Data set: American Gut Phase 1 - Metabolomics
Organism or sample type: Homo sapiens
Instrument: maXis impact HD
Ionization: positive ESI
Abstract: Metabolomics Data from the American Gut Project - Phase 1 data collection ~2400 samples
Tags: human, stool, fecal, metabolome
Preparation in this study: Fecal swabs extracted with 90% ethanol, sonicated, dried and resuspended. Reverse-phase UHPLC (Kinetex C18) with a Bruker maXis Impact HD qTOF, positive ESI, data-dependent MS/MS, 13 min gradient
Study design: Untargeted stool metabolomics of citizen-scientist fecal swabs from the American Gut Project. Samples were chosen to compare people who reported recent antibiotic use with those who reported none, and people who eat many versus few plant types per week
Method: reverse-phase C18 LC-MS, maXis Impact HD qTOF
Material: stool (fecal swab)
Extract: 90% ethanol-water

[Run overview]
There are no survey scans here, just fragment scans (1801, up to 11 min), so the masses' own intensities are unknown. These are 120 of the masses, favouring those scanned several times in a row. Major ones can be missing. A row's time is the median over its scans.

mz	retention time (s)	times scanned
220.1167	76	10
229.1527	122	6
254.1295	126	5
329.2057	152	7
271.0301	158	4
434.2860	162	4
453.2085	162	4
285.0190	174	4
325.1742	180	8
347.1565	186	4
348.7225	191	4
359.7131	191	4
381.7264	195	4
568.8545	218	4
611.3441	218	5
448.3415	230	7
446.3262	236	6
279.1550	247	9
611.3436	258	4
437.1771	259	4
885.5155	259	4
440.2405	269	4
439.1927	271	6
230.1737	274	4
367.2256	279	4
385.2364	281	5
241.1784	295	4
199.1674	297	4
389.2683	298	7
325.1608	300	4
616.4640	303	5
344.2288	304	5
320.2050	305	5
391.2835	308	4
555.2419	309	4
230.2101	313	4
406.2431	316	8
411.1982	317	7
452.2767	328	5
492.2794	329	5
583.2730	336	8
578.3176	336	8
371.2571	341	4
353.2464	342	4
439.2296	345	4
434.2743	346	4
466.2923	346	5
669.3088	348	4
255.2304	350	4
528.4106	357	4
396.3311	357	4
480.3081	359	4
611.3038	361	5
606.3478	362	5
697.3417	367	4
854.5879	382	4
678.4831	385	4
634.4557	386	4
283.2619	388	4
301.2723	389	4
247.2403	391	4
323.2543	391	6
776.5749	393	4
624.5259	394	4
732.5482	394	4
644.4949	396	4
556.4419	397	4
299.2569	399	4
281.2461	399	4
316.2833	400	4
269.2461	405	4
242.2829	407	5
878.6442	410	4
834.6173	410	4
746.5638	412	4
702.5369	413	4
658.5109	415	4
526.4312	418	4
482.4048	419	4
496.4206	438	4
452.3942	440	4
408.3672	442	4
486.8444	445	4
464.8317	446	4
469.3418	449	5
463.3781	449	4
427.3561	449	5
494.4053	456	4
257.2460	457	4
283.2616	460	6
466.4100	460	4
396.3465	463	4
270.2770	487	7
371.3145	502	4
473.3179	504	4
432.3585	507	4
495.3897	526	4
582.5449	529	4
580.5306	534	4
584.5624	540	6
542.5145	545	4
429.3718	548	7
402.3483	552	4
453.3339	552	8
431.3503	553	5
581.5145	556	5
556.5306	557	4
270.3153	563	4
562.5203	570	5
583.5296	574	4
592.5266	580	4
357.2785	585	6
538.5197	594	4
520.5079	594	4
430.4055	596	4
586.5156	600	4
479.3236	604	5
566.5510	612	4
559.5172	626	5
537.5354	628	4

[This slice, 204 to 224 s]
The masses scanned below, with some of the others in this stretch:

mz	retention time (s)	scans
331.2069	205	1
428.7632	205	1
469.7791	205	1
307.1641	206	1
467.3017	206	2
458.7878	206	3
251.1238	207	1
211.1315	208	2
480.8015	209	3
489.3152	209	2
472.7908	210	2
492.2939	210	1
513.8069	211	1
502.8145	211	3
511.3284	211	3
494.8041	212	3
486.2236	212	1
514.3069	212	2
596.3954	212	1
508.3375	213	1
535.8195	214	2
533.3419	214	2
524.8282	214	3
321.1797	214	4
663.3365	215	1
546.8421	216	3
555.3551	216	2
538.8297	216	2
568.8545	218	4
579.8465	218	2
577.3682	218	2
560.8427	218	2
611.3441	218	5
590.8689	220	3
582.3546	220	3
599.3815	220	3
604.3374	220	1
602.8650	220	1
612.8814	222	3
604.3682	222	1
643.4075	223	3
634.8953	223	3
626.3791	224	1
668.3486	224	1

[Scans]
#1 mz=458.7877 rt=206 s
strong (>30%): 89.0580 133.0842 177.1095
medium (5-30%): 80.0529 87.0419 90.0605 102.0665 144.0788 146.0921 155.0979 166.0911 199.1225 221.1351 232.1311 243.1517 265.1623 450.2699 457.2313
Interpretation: Small ions: 89.0580 C4H9O2+, 87.0419 C4H7O2+. Possible markers: 89.0580 (polyethylene glycol unit).

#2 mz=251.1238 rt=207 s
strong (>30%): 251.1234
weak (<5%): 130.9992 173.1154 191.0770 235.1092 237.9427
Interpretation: Tentative composition C12H20NaO4+.

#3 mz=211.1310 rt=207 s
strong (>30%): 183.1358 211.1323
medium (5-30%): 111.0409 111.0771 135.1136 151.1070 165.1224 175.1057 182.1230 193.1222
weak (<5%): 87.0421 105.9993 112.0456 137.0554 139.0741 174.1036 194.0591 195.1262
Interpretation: Ion formula C12H19O3+; adduct and structure open. This scan alone may not settle the call.

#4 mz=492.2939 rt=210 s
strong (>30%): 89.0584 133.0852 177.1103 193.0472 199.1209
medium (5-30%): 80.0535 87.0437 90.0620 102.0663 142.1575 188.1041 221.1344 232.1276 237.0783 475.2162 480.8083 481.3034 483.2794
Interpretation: Tentative composition C27H42NO7+. This scan alone may not settle the call. (p = 0.79).
Annotated peaks:
  221.1344 = C10H21O5+
  193.0472 = C10H9O4+
  188.1041 = C12H14NO+
  142.1575 = C9H20N+
  87.0437 = C4H7O2+

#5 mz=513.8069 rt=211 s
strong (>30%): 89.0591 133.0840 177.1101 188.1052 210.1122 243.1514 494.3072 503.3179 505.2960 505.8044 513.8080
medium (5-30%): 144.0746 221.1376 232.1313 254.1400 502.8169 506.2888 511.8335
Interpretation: Small ions: 89.0591 C4H9O2+. Possible markers: 89.0591 (polyethylene glycol unit).

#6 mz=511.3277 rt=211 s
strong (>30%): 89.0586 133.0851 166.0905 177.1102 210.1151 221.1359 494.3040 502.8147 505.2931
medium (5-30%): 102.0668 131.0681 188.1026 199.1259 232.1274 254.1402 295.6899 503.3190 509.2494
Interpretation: Tentative composition C28H47O8+. This scan alone may not settle the call. (p = 0.70).
Annotated peaks:
  131.0681 = C6H11O3+

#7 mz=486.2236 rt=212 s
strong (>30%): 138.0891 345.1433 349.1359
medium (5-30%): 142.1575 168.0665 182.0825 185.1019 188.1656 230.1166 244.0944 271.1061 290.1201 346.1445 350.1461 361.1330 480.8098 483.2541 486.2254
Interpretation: Small ions: 142.1575 C9H20N+. Tentative formulas, best first: C23H37NO8P+, score 0.11.

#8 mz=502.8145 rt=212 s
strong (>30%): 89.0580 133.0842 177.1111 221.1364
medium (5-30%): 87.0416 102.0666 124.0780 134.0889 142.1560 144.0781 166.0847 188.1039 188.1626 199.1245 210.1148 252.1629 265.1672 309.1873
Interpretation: Small ions: 142.1560 C9H20N+, 89.0580 C4H9O2+, 87.0416 C4H7O2+. Possible markers: 89.0580 (polyethylene glycol unit).

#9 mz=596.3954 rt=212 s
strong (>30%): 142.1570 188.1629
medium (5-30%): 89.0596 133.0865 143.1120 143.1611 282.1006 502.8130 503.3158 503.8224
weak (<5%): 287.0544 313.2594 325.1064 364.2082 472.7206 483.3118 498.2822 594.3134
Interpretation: Small ions: 142.1570 C9H20N+, 89.0596 C4H9O2+. Possible markers: 89.0596 (polyethylene glycol unit). Tentative formulas, best first: C29H58NO11+, score 0.12.

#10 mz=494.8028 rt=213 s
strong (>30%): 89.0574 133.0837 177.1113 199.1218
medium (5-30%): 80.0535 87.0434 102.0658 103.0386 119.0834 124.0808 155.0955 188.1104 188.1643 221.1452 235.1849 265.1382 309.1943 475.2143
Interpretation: Small ions: 89.0574 C4H9O2+, 87.0434 C4H7O2+. Possible markers: 89.0574 (polyethylene glycol unit).

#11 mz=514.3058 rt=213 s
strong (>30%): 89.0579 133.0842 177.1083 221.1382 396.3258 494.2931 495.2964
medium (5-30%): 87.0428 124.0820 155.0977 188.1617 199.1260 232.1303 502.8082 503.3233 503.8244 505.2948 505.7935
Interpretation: Small ions: 89.0579 C4H9O2+, 87.0428 C4H7O2+. Possible markers: 89.0579 (polyethylene glycol unit).

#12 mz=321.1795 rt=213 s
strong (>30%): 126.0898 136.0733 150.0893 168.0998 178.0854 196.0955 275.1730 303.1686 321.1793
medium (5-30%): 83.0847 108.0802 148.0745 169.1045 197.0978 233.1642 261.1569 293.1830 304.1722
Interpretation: C17H25N2O4+; most likely C17H24N2O4 as [M+H]+. No structure assigned. (p = 0.90).
Annotated peaks:
  321.1793 = C17H25N2O4+ (precursor)
  303.1686 = C17H23N2O3+ (H2O lost)
  293.1830 = C16H25N2O3+ (CO lost)
  275.1730 = C16H23N2O2+ (CH2O2 lost)
  261.1569 = C15H21N2O2+ (C2H4O2 lost)
  233.1642 = C14H21N2O+ (C3H4O3 lost)
  196.0955 = C10H14NO3+ (C7H11NO lost)
  178.0854 = C10H12NO2+ (C7H13NO2 lost)
  168.0998 = C9H14NO2+ (C8H11NO2 lost)
  150.0893 = C9H12NO+ (C8H13NO3 lost)
  148.0745 = C9H10NO+ (C8H15NO3 lost)
  136.0733 = C8H10NO+ (C9H15NO3 lost)
  126.0898 = C7H12NO+ (C10H13NO3 lost)
  108.0802 = C7H10N+
  83.0847 = C6H11+

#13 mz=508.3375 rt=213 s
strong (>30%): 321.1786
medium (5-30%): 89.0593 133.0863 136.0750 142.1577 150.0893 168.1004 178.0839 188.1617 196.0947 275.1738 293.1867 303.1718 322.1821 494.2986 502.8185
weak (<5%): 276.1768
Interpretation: Small ions: 142.1577 C9H20N+, 89.0593 C4H9O2+. Tentative formulas, best first: C25H51NO7P+, score 0.41.

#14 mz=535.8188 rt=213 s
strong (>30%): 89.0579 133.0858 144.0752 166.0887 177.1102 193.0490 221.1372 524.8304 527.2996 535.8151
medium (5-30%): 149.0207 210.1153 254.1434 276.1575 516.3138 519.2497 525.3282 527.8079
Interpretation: Small ions: 89.0579 C4H9O2+. Possible markers: 89.0579 (polyethylene glycol unit).

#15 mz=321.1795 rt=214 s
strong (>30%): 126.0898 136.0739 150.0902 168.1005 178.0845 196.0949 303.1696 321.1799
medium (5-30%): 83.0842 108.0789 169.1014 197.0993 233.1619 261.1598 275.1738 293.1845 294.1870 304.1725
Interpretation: C17H25N2O4+; most likely C17H24N2O4 as [M+H]+. No structure assigned. (p = 0.91).
Annotated peaks:
  321.1799 = C17H25N2O4+ (precursor)
  303.1696 = C17H23N2O3+ (H2O lost)
  293.1845 = C16H25N2O3+ (CO lost)
  275.1738 = C16H23N2O2+ (CH2O2 lost)
  261.1598 = C15H21N2O2+ (C2H4O2 lost)
  233.1619 = C14H21N2O+ (C3H4O3 lost)
  196.0949 = C10H14NO3+ (C7H11NO lost)
  178.0845 = C10H12NO2+ (C7H13NO2 lost)
  168.1005 = C9H14NO2+ (C8H11NO2 lost)
  150.0902 = C9H12NO+ (C8H13NO3 lost)
  136.0739 = C8H10NO+ (C9H15NO3 lost)
  126.0898 = C7H12NO+ (C10H13NO3 lost)
  108.0789 = C7H10N+
  83.0842 = C6H11+

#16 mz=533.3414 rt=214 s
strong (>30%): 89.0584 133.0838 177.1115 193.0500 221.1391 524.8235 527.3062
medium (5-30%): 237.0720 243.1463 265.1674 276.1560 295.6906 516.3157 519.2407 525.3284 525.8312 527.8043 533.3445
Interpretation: Mass differences fit NH3 to 516.3157. Small ions: 89.0584 C4H9O2+. Possible markers: 89.0584 (polyethylene glycol unit).

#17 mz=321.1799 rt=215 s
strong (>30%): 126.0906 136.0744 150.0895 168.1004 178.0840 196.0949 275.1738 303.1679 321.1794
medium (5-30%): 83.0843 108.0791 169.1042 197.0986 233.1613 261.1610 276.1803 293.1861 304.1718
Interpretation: C17H25N2O4+; most likely C17H24N2O4 as [M+H]+. No structure assigned. (p = 0.91).
Annotated peaks:
  321.1794 = C17H25N2O4+ (precursor)
  303.1679 = C17H23N2O3+ (H2O lost)
  293.1861 = C16H25N2O3+ (CO lost)
  275.1738 = C16H23N2O2+ (CH2O2 lost)
  233.1613 = C14H21N2O+ (C3H4O3 lost)
  196.0949 = C10H14NO3+ (C7H11NO lost)
  178.0840 = C10H12NO2+ (C7H13NO2 lost)
  168.1004 = C9H14NO2+ (C8H11NO2 lost)
  150.0895 = C9H12NO+ (C8H13NO3 lost)
  136.0744 = C8H10NO+ (C9H15NO3 lost)
  126.0906 = C7H12NO+ (C10H13NO3 lost)
  108.0791 = C7H10N+
  83.0843 = C6H11+

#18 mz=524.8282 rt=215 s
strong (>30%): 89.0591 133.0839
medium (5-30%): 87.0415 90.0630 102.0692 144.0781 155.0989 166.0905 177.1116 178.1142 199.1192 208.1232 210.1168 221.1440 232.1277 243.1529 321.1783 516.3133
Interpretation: Small ions: 89.0591 C4H9O2+, 87.0415 C4H7O2+. Possible markers: 89.0591 (polyethylene glycol unit).

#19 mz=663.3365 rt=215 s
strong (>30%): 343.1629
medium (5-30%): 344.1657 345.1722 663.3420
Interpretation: Elutes with scan 12, and the two masses fit one molecule, C17H24N2O4, as [M+H]+ there and [2M+Na]+ here. That would make the ion C34H48N4NaO8+.

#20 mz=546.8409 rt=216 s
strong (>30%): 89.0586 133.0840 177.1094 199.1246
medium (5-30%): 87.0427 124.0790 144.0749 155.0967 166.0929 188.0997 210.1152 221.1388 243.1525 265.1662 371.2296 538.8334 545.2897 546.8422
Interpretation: Small ions: 89.0586 C4H9O2+, 87.0427 C4H7O2+. Possible markers: 89.0586 (polyethylene glycol unit).

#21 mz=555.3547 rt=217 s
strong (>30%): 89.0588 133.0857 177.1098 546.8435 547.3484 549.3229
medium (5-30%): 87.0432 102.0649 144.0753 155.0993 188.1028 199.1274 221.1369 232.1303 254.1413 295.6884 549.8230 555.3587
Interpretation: Tentative composition C30H51O9+. This scan alone may not settle the call. (p = 0.72).
Annotated peaks:
  221.1369 = C10H21O5+
  177.1098 = C8H17O4+
  133.0857 = C6H13O3+
  89.0588 = C4H9O2+
  87.0432 = C4H7O2+

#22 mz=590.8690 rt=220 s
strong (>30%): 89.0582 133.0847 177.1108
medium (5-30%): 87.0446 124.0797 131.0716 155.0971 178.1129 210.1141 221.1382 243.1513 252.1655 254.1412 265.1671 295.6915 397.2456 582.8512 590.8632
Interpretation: Small ions: 89.0582 C4H9O2+, 87.0446 C4H7O2+. Possible markers: 89.0582 (polyethylene glycol unit).

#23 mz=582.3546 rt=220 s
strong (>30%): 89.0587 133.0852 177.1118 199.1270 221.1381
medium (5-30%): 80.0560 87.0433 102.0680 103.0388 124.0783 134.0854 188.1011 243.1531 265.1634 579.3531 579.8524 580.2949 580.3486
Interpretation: Small ions: 89.0587 C4H9O2+, 87.0433 C4H7O2+. Possible markers: 89.0587 (polyethylene glycol unit).

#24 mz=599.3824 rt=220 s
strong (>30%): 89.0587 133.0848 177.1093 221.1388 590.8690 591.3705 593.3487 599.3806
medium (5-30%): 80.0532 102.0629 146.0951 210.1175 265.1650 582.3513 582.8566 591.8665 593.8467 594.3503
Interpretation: Mass differences fit NH3 to 582.3513. Small ions: 89.0587 C4H9O2+. Possible markers: 89.0587 (polyethylene glycol unit).

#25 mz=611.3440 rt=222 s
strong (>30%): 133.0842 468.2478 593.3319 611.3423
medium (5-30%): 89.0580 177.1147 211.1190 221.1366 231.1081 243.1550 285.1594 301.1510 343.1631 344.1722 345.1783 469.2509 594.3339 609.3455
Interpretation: C33H47N4O7+; most likely C33H46N4O7 as [M+H]+. No structure assigned. (p = 0.91). Class: Tetrapyrroles and derivatives.
Annotated peaks:
  611.3423 = C33H47N4O7+ (precursor)
  593.3319 = C33H45N4O6+ (H2O lost)
  344.1722 = C22H22N3O+
  243.1550 = C13H23O4+

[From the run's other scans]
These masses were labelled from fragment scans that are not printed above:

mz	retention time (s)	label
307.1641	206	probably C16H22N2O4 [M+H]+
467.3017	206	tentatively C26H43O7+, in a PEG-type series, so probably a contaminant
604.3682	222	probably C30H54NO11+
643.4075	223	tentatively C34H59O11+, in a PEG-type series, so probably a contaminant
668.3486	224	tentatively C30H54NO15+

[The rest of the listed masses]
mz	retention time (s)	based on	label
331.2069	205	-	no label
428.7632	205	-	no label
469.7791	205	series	likely an ethoxylated polymer, one of a series with steps of C2H4O
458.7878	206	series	likely an ethoxylated polymer, one of a series with steps of C2H4O
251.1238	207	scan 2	tentatively C12H20NaO4+
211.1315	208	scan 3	probably C12H19O3+
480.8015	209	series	likely an ethoxylated polymer, one of a series with steps of C2H4O
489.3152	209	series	likely an ethoxylated polymer, one of a series with steps of C2H4O
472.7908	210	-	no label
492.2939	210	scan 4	tentatively C27H42NO7+
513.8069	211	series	likely an ethoxylated polymer, one of a series with steps of C2H4O
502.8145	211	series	likely an ethoxylated polymer, one of a series with steps of C2H4O
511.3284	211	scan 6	tentatively C28H47O8+, in a PEG-type series, so probably a contaminant
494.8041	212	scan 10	no label
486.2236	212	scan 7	no label
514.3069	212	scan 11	no label
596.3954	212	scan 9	no label
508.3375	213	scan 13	no label
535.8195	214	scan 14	no label
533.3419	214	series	likely an ethoxylated polymer, one of a series with steps of C2H4O
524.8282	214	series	likely an ethoxylated polymer, one of a series with steps of C2H4O
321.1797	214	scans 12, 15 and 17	probably C17H24N2O4 [M+H]+
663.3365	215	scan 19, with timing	probably [2M+Na]+ of the molecule that gives 321.1797 (C17H24N2O4)
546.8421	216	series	likely an ethoxylated polymer, one of a series with steps of C2H4O
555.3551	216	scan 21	tentatively C30H51O9+, in a PEG-type series, so probably a contaminant
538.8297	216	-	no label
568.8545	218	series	likely an ethoxylated polymer, one of a series with steps of C2H4O
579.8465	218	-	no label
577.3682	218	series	likely an ethoxylated polymer, one of a series with steps of C2H4O
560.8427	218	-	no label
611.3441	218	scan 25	probably C33H46N4O7 [M+H]+
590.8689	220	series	likely an ethoxylated polymer, one of a series with steps of C2H4O
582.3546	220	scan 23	no label
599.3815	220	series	likely an ethoxylated polymer, one of a series with steps of C2H4O
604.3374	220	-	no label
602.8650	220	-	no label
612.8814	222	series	likely an ethoxylated polymer, one of a series with steps of C2H4O
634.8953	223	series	likely an ethoxylated polymer, one of a series with steps of C2H4O
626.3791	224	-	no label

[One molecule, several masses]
- At 214 s, 2 masses probably come from one molecule, C17H24N2O4: 321.1797 [M+H]+ and 663.3365 [2M+Na]+.